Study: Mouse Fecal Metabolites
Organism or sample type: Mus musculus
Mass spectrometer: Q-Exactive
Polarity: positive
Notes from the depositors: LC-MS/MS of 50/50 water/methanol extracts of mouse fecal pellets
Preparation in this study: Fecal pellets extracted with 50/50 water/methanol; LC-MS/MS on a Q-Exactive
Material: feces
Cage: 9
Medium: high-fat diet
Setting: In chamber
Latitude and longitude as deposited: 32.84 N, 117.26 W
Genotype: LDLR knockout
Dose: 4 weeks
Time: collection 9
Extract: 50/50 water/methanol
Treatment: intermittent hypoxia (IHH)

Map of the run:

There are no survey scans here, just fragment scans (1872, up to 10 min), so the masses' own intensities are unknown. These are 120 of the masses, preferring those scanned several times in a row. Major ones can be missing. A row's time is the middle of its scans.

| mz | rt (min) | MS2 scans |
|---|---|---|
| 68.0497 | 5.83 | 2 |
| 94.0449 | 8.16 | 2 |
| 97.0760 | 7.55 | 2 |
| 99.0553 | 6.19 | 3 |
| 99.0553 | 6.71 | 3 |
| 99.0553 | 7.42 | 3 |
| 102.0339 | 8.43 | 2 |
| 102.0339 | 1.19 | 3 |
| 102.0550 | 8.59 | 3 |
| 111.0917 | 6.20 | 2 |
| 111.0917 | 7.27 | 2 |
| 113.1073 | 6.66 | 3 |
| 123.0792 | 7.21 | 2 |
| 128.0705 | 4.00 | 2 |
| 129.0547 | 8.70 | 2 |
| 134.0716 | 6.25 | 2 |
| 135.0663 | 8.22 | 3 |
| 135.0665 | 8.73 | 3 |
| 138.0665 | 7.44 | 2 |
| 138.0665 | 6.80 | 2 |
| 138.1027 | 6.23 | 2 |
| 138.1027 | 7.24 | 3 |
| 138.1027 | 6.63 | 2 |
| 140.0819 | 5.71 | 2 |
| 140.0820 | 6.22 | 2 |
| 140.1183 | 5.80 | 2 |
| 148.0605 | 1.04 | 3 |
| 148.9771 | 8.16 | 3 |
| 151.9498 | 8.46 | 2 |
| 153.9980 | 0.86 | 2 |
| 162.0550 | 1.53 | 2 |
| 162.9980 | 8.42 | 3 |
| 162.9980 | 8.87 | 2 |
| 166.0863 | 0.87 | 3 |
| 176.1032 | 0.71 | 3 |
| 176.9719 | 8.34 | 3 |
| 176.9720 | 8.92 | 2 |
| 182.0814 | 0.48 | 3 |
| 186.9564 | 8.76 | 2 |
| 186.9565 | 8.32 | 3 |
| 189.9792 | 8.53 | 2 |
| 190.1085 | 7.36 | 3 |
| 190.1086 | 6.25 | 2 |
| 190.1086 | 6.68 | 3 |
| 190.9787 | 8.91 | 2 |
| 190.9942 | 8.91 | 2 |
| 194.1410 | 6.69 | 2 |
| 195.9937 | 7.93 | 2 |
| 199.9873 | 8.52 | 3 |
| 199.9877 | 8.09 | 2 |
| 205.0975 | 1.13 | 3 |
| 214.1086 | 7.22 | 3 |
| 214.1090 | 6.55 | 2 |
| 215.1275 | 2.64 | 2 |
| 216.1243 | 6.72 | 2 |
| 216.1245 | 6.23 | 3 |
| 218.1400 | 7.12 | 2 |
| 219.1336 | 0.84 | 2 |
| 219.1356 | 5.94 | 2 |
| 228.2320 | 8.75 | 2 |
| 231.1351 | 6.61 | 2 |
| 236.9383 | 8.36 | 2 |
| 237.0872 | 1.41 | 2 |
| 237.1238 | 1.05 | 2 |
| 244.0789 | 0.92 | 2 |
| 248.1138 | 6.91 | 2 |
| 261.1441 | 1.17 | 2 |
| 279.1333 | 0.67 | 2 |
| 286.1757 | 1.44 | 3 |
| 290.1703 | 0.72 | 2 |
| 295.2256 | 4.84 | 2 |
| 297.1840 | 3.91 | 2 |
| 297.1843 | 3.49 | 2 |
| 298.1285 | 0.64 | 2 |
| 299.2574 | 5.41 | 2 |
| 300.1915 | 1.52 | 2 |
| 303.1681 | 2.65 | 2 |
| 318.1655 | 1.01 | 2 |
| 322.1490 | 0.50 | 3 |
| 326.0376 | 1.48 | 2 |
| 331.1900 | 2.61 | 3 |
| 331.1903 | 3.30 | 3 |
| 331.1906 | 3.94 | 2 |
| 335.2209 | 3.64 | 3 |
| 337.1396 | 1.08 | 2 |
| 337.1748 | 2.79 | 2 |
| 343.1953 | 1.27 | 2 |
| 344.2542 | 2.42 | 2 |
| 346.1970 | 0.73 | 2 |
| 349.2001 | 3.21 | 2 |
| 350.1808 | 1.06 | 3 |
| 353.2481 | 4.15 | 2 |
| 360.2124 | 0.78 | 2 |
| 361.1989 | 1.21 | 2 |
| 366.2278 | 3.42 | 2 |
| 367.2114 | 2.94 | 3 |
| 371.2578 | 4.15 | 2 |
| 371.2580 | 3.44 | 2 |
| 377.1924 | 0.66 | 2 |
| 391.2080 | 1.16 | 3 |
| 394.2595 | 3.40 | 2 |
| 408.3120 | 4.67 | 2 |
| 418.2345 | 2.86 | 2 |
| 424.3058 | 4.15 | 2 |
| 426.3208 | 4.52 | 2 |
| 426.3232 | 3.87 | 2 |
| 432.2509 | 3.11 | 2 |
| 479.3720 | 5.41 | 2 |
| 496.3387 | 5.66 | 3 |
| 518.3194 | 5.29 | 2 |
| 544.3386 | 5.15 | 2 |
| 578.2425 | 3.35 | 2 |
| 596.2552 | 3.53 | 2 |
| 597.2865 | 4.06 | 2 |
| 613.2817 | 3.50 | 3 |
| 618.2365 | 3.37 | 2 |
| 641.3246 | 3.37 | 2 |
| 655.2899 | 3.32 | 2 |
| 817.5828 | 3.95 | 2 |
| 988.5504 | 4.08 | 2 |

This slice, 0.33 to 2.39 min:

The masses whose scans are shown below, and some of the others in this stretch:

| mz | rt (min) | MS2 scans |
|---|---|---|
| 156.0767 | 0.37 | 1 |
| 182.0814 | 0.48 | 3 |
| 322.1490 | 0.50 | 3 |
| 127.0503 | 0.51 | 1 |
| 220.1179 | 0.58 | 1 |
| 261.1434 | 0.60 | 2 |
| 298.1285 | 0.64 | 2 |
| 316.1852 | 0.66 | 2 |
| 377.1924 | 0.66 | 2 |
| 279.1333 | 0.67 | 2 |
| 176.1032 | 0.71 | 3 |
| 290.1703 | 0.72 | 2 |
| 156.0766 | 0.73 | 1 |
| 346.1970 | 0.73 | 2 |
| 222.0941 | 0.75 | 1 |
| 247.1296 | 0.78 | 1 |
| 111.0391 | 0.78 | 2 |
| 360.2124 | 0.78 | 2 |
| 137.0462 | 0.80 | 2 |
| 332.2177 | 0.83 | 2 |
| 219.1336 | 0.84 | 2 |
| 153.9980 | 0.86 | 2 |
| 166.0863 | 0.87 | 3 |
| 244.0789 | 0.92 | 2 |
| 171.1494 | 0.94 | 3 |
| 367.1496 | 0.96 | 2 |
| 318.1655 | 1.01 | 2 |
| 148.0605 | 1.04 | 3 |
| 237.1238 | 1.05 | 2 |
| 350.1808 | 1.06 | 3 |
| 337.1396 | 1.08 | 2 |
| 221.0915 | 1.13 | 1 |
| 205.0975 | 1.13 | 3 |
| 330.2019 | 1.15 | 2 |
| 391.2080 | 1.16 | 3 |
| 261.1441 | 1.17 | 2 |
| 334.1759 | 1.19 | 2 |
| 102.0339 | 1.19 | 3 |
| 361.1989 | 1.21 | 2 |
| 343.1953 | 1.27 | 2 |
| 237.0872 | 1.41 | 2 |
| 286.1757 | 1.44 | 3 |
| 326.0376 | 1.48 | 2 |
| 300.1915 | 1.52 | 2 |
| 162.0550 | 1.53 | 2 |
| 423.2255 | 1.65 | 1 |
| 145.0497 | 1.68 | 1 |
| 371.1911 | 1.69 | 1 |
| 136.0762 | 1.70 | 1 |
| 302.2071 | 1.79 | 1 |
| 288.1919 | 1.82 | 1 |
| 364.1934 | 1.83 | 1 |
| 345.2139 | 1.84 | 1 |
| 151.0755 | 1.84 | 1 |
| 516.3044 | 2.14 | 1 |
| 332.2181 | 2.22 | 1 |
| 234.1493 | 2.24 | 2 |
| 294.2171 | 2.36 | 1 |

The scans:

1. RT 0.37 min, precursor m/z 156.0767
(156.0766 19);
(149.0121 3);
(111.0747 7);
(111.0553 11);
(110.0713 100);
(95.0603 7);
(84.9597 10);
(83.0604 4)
Putatively histidine (C6H9N3O2, [M+H]+): NC(Cc1cnc[nH]1)C(=O)O. Class: Organic acids and derivatives > Carboxylic acids and derivatives.
Peaks: 83.0604 = C4H7N2+ loss of C2H3NO2; 95.0603 = C5H7N2+ loss of CH3NO2; 110.0713 = C5H8N3+ histidine immonium; 156.0766 = precursor

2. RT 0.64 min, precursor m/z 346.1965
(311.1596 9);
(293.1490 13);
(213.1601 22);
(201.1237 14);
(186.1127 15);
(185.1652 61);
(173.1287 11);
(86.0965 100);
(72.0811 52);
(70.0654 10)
Likely formula C15H27N3O6 ([M+H]+, ion C15H28N3O6+). Confidence 0.96. Class: Polypeptides.
Structure candidates for C15H27N3O6 [M+H]+, most likely first: Val-Leu-Asp, CC(C)CC(NC(=O)C(N)C(C)C)C(=O)NC(CC(=O)O)C(=O)O: 11%; Val-Ile-Asp, CCC(C)C(NC(=O)C(N)C(C)C)C(=O)NC(CC(=O)O)C(=O)O: 5%; Leu-Val-Asp, CC(C)CC(N)C(=O)NC(C(=O)NC(CC(=O)O)C(=O)O)C(C)C: 3%; something else: 81%
Peaks: 70.0654 = C4H8N+; 72.0811 = C4H10N+; 86.0965 = C5H12N+; 173.1287 = C8H17N2O2+; 185.1652 = C10H21N2O+; 186.1127 = C9H16NO3+; 201.1237 = C9H17N2O3+; 213.1601 = C11H21N2O2+; 293.1490 = C15H21N2O4+ loss of 2 H2O + NH3; 311.1596 = C15H23N2O5+ loss of H2O + NH3

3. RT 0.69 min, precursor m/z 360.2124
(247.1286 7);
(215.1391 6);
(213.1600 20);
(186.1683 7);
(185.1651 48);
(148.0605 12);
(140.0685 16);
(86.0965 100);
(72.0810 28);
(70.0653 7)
Tentatively Leu-Val-Glu, CC(C)CC(N)C(=O)NC(C(=O)NC(CCC(=O)O)C(=O)O)C(C)C or a related isomer (C16H29N3O6, [M+H]+). Confidence 0.51. Class: Polypeptides.
Structure candidates for C16H29N3O6 [M+H]+, most likely first: Leu-Val-Glu, CC(C)CC(N)C(=O)NC(C(=O)NC(CCC(=O)O)C(=O)O)C(C)C: 8%; Val-Leu-Glu, CC(C)CC(NC(=O)C(N)C(C)C)C(=O)NC(CCC(=O)O)C(=O)O: 6%; something else: 86%
Peaks: 70.0653 = C4H8N+; 72.0810 = C4H10N+; 86.0965 = C5H12N+; 148.0605 = C5H10NO4+; 185.1651 = C10H21N2O+; 213.1600 = C11H21N2O2+; 215.1391 = C10H19N2O3+; 247.1286 = C10H19N2O5+

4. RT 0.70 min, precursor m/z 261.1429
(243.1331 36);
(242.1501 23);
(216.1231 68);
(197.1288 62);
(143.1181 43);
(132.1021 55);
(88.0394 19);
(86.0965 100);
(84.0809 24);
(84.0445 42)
Tentative composition C11H21N2O5+. This scan alone may not settle the call. Confidence 0.71.
Structure candidates for C11H20N2O5 [M+H]+, most likely first: Glu-Leu, CC(C)CC(NC(=O)C(N)CCC(=O)O)C(=O)O: 12%; glutamylisoleucine, CCC(C)C(NC(=O)C(N)CCC(=O)O)C(=O)O: 6%; something else: 82%
Peaks: 84.0445 = C4H6NO+; 84.0809 = C5H10N+; 86.0965 = C5H12N+; 88.0394 = C3H6NO2+; 132.1021 = C6H14NO2+; 143.1181 = C7H15N2O+; 197.1288 = C10H17N2O2+ loss of CH2O2 + H2O; 216.1231 = C10H18NO4+ loss of CH3NO; 243.1331 = C11H19N2O4+ loss of H2O

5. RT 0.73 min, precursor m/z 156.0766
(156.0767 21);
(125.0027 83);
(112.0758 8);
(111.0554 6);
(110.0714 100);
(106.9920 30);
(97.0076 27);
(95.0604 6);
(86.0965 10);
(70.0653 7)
[M+H]+ of C6H9N3O2, probably histidine, NC(Cc1c[nH]cn1)C(=O)O. Much of the strong signal is not assigned to this ion.

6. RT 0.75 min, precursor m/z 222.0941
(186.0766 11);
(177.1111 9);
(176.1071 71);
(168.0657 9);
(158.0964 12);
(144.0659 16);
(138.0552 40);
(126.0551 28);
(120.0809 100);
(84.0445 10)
By mass alone: 158.0964 C11H12N+, 120.0809 C8H10N+, 84.0445 C4H6NO+. No formula scored well. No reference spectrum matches.

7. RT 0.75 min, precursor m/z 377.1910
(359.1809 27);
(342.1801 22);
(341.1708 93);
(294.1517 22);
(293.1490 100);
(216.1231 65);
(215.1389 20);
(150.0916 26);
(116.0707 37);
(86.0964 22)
Likely formula C16H28N2O8 ([M+H]+, ion C16H29N2O8+). Confidence 0.88. Class: Carboxylic acids and derivatives.
Structure candidates for C16H28N2O8 [M+H]+, most likely first: CC(C)C(NCC(=O)C(O)C(O)C(O)CO)C(=O)N1CCCC1C(=O)O (in silico): 9%; CC(C)C(NCC1(O)OC(CO)C(O)C1O)C(=O)N1CCCC1C(=O)O (in silico): 5%; something else: 86%
Peaks: 86.0964 = C5H12N+; 116.0707 = C5H10NO2+; 150.0916 = C9H12NO+; 215.1389 = C10H19N2O3+; 216.1231 = C10H18NO4+; 293.1490 = C15H21N2O4+; 341.1708 = C16H25N2O6+ loss of 2 H2O; 342.1801 = C16H26N2O6+•; 359.1809 = C16H27N2O7+ loss of H2O

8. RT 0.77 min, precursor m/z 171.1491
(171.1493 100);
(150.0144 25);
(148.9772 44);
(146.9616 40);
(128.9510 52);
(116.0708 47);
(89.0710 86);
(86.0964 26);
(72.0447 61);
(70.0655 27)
Likely formula C9H18N2O ([M+H]+, ion C9H19N2O+).

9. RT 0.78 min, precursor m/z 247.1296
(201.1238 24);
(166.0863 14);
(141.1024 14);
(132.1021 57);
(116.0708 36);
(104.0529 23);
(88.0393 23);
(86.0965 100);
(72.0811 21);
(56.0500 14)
Likely formula C10H18N2O5 ([M+H]+, ion C10H19N2O5+). Confidence 0.97. Class: Carboxylic acids and derivatives.
Peaks: 56.0500 = C3H6N+; 72.0811 = C4H10N+; 86.0965 = C5H12N+; 88.0393 = C3H6NO2+; 116.0708 = C5H10NO2+; 132.1021 = C6H14NO2+; 141.1024 = C7H13N2O+; 166.0863 = C9H12NO2+; 201.1238 = C9H17N2O3+ loss of CH2O2

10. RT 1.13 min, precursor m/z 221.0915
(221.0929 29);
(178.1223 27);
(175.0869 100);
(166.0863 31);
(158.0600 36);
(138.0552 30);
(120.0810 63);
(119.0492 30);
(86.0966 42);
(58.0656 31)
Ion formula C11H13N2O3+; adduct and structure open. Confidence 0.99.
Peaks: 58.0656 = C3H8N+; 119.0492 = C8H7O+; 120.0810 = C8H10N+; 138.0552 = C7H8NO2+ loss of C4H5NO; 158.0600 = C10H8NO+ loss of CH5NO2; 166.0863 = C9H12NO2+ loss of C2HNO; 175.0869 = C10H11N2O+ loss of CH2O2; 221.0929 = precursor

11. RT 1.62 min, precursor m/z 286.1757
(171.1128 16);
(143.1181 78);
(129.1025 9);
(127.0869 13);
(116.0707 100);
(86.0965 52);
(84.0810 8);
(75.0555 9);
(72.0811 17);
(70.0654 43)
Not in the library, but it fragments like Leucylproline (CC(C)CC(N)C(=O)N1CCCC1C(=O)O) offset by +57.0215 = +C2H3NO. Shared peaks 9, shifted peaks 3. Ion C13H24N3O4+, neutral C13H23N3O4. The formula is firmer than the structure.
Peaks: 70.0654 = C4H8N+; 72.0811 = C4H10N+; 84.0810 = C5H10N+; 86.0965 = C5H12N+; 116.0707 = C5H10NO2+; 127.0869 = C6H11N2O+; 129.1025 = C6H13N2O+; 143.1181 = C7H15N2O+

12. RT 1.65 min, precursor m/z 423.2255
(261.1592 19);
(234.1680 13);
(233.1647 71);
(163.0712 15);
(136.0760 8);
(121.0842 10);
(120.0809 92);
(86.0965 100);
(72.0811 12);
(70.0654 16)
Likely formula C20H30N4O6 ([M+H]+, ion C20H31N4O6+). Confidence 0.93. Class: Polypeptides.
Peaks: 70.0654 = C4H8N+; 72.0811 = C4H10N+; 86.0965 = C5H12N+; 120.0809 = C8H10N+; 136.0760 = C8H10NO+; 163.0712 = C5H11N2O4+; 233.1647 = C14H21N2O+; 261.1592 = C15H21N2O2+

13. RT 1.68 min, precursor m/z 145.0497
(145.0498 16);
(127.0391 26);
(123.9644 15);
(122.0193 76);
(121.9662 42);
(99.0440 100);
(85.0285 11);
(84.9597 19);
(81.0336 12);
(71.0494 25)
Ion formula C6H9O4+; adduct and structure open. Confidence 1.00.
Peaks: 71.0494 = C4H7O+ loss of C2H2O3; 81.0336 = C5H5O+ loss of CH2O2 + H2O; 85.0285 = C4H5O2+ loss of C2H4O2; 99.0440 = C5H7O2+ loss of CH2O2; 127.0391 = C6H7O3+ loss of H2O; 145.0498 = precursor

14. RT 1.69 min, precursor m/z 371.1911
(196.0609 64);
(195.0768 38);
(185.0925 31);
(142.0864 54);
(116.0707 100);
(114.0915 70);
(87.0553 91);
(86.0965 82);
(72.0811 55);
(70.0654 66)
Likely formula C16H26N4O6 ([M+H]+, ion C16H27N4O6+). Confidence 1.00.
Structure candidates for C16H26N4O6 [M+H]+, most likely first: CC(=O)NC(C(=O)NC(CC(N)=O)C(=O)N1CCCC1C(=O)O)C(C)C (in silico): 10%; something else: 90%
Peaks: 70.0654 = C4H8N+; 72.0811 = C4H10N+; 86.0965 = C5H12N+; 87.0553 = C3H7N2O+; 114.0915 = C6H12NO+; 116.0707 = C5H10NO2+; 142.0864 = C7H12NO2+; 185.0925 = C8H13N2O3+; 195.0768 = C9H11N2O3+; 196.0609 = C9H10NO4+

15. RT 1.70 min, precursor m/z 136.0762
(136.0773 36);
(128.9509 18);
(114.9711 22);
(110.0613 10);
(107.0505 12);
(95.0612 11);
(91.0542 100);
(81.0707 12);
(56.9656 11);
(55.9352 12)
Ion formula C8H10NO+; adduct and structure open. Confidence 0.99.
Peaks: 81.0707 = C6H9+ loss of C2HNO; 91.0542 = C7H7+ loss of CH3NO; 136.0773 = precursor

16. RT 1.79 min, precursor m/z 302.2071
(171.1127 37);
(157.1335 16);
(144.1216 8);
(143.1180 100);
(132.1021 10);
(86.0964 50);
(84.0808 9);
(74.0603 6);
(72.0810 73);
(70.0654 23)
Likely formula C14H27N3O4 ([M+H]+, ion C14H28N3O4+). Confidence 0.98.
Structure candidates for C14H27N3O4 [M+H]+, most likely first: Ala-Val-Ile, CCC(C)C(NC(=O)C(NC(=O)C(C)N)C(C)C)C(=O)O: 17%; Ala-Val-Leu, CC(C)CC(NC(=O)C(NC(=O)C(C)N)C(C)C)C(=O)O: 12%; something else: 71%
Peaks: 70.0654 = C4H8N+; 72.0810 = C4H10N+; 74.0603 = C3H8NO+; 84.0808 = C5H10N+; 86.0964 = C5H12N+; 132.1021 = C6H14NO2+; 143.1180 = C7H15N2O+; 157.1335 = C8H17N2O+; 171.1127 = C8H15N2O2+

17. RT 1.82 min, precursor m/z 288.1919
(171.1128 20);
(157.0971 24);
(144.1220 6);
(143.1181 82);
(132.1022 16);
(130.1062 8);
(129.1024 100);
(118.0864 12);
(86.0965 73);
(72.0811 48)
Likely formula C13H25N3O4 ([M+H]+, ion C13H26N3O4+). Confidence 0.95. Class: Carboxylic acids and derivatives.
Structure candidates for C13H25N3O4 [M+H]+, most likely first: Gly-Val-Leu, CC(C)CC(NC(=O)C(NC(=O)CN)C(C)C)C(=O)O: 32%; Gly-Val-Ile, CCC(C)C(NC(=O)C(NC(=O)CN)C(C)C)C(=O)O: 7%; something else: 61%
Peaks: 72.0811 = C4H10N+; 86.0965 = C5H12N+; 118.0864 = C5H12NO2+; 129.1024 = C6H13N2O+; 132.1022 = C6H14NO2+; 143.1181 = C7H15N2O+; 157.0971 = C7H13N2O2+; 171.1128 = C8H15N2O2+

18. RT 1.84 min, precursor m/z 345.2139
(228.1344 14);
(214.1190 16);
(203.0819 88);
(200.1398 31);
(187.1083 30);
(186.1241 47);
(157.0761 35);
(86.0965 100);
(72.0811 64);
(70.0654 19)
Likely formula C15H28N4O5 ([M+H]+, ion C15H29N4O5+). Confidence 0.98. Class: Polypeptides.
Structure candidates for C15H28N4O5 [M+H]+, most likely first: Leu-Asn-Val, CC(C)CC(N)C(=O)NC(CC(N)=O)C(=O)NC(C(=O)O)C(C)C: 11%; Ile-Asn-Val, CCC(C)C(N)C(=O)NC(CC(N)=O)C(=O)NC(C(=O)O)C(C)C: 10%; something else: 79%
Peaks: 70.0654 = C4H8N+; 72.0811 = C4H10N+; 86.0965 = C5H12N+; 157.0761 = C10H9N2+; 186.1241 = C8H16N3O2+; 187.1083 = C8H15N2O3+; 200.1398 = C9H18N3O2+; 214.1190 = C9H16N3O3+; 228.1344 = C10H18N3O3+

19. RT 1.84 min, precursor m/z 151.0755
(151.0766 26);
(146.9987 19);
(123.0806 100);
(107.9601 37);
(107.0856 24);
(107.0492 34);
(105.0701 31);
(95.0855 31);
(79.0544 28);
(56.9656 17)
Ion formula C9H11O2+; adduct and structure open. Confidence 1.00.
Structure candidates for C9H10O2 [M+H]+, most likely first: 2-Ethyl-4-(2-furanyl)-2-propenal, CCC(C=O)=Cc1ccco1: 10%; 3-(2-methyl-3-oxocyclopenten-1-yl)prop-2-enal, CC1=C(C=CC=O)CCC1=O: 5%; 3-methyl-5,6-dihydro-4H-1-benzofuran-2-one, CC1=C2CCCC=C2OC1=O: 5%; something else: 80%
Peaks: 79.0544 = C6H7+ loss of C3H4O2; 95.0855 = C7H11+ loss of C2O2; 105.0701 = C8H9+ loss of CH2O2; 107.0492 = C7H7O+ loss of C2H4O; 107.0856 = C8H11+ loss of CO2; 123.0806 = C8H11O+ loss of CO; 151.0766 = precursor

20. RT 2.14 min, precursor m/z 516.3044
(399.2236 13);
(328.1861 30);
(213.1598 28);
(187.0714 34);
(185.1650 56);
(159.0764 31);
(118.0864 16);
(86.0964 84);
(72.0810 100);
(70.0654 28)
Likely formula C23H41N5O8 ([M+H]+, ion C23H42N5O8+). Confidence 0.99.
Peaks: 70.0654 = C4H8N+; 72.0810 = C4H10N+; 86.0964 = C5H12N+; 118.0864 = C5H12NO2+; 159.0764 = C6H11N2O3+; 185.1650 = C10H21N2O+; 187.0714 = C7H11N2O4+; 213.1598 = C11H21N2O2+; 328.1861 = C15H26N3O5+; 399.2236 = C18H31N4O6+

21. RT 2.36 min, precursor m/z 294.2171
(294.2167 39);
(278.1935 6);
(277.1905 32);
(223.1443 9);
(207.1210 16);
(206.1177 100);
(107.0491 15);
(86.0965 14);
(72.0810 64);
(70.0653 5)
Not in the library, but it fragments like a known compound (NCCCCNCCCNC(=O)C=Cc1ccccc1) offset by +18.0106 = +H2O. (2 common, 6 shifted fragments) That gives C16H28N3O2+. Most simply water added: a hydrated form, or a less dehydrated ion of the same compound, position undetermined. The formula is firmer than the structure.
Peaks: 72.0810 = C4H10N+; 206.1177 = C12H16NO2+ loss of C4H12N2; 223.1443 = C12H19N2O2+ loss of C4H9N; 277.1905 = C16H25N2O2+ loss of NH3; 294.2167 = precursor

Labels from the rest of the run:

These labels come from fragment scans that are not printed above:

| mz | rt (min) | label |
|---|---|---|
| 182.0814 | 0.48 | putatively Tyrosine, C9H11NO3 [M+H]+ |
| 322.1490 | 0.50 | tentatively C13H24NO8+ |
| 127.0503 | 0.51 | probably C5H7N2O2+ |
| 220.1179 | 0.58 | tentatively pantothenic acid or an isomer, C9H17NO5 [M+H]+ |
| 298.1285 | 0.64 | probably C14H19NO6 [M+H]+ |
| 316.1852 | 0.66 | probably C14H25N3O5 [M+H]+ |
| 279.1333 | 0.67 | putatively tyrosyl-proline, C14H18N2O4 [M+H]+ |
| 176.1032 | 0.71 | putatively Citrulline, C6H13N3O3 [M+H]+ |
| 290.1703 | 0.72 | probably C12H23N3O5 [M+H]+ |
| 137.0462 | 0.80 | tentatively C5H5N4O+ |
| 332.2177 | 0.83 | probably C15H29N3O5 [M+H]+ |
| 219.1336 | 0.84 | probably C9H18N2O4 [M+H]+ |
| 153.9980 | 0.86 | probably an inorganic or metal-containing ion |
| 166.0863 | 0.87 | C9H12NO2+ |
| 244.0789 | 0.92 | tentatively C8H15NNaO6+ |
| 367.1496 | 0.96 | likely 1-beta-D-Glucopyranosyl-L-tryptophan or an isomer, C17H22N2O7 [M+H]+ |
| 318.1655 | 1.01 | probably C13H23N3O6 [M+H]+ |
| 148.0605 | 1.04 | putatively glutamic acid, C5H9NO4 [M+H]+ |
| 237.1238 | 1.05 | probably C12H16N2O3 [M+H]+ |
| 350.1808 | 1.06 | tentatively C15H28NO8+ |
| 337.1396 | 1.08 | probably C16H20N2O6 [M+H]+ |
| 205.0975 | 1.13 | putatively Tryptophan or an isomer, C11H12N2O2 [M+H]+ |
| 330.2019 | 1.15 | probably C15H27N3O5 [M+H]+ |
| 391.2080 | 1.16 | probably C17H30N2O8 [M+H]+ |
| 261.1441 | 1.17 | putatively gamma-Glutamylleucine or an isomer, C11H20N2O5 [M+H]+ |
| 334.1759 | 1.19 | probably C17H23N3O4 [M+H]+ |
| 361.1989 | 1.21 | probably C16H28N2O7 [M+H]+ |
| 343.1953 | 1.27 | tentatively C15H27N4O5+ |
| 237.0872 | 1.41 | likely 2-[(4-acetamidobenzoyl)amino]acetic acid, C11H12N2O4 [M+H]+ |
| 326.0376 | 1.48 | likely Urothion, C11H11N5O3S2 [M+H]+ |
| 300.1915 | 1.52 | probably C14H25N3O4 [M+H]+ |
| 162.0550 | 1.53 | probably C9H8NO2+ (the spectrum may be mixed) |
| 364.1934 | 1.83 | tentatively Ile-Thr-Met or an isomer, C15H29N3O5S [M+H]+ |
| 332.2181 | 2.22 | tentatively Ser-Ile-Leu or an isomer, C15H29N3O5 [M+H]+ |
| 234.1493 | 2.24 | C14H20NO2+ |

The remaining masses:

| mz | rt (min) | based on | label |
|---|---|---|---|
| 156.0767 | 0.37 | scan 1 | putatively histidine, C6H9N3O2 [M+H]+ |
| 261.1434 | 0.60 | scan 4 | tentatively C11H21N2O5+ |
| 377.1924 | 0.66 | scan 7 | probably C16H28N2O8 [M+H]+ |
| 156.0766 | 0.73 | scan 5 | likely histidine, C6H9N3O2 [M+H]+ (the spectrum may be mixed) |
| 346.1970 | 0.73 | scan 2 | probably C15H27N3O6 [M+H]+ |
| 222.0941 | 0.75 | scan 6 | unknown |
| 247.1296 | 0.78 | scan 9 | probably C10H18N2O5 [M+H]+ |
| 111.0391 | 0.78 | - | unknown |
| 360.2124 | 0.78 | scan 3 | tentatively Leu-Val-Glu or an isomer, C16H29N3O6 [M+H]+ |
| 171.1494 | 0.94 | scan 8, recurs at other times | probably C9H18N2O [M+H]+ (perhaps background, or a peak's tail) |
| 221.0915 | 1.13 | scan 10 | C11H13N2O3+ |
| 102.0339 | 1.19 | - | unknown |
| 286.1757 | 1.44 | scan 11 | C13H24N3O4+ |
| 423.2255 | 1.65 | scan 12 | probably C20H30N4O6 [M+H]+ |
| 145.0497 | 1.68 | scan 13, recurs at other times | C6H9O4+ (perhaps background, or a peak's tail) |
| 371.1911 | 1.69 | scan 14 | probably C16H26N4O6 [M+H]+ |
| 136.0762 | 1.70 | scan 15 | C8H10NO+ |
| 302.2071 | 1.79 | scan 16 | probably C14H27N3O4 [M+H]+ |
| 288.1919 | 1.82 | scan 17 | probably C13H25N3O4 [M+H]+ |
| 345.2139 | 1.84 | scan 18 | probably C15H28N4O5 [M+H]+ |
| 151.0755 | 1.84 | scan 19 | C9H11O2+ |
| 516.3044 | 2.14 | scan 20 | probably C23H41N5O8 [M+H]+ |
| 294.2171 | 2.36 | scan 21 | C16H28N3O2+ |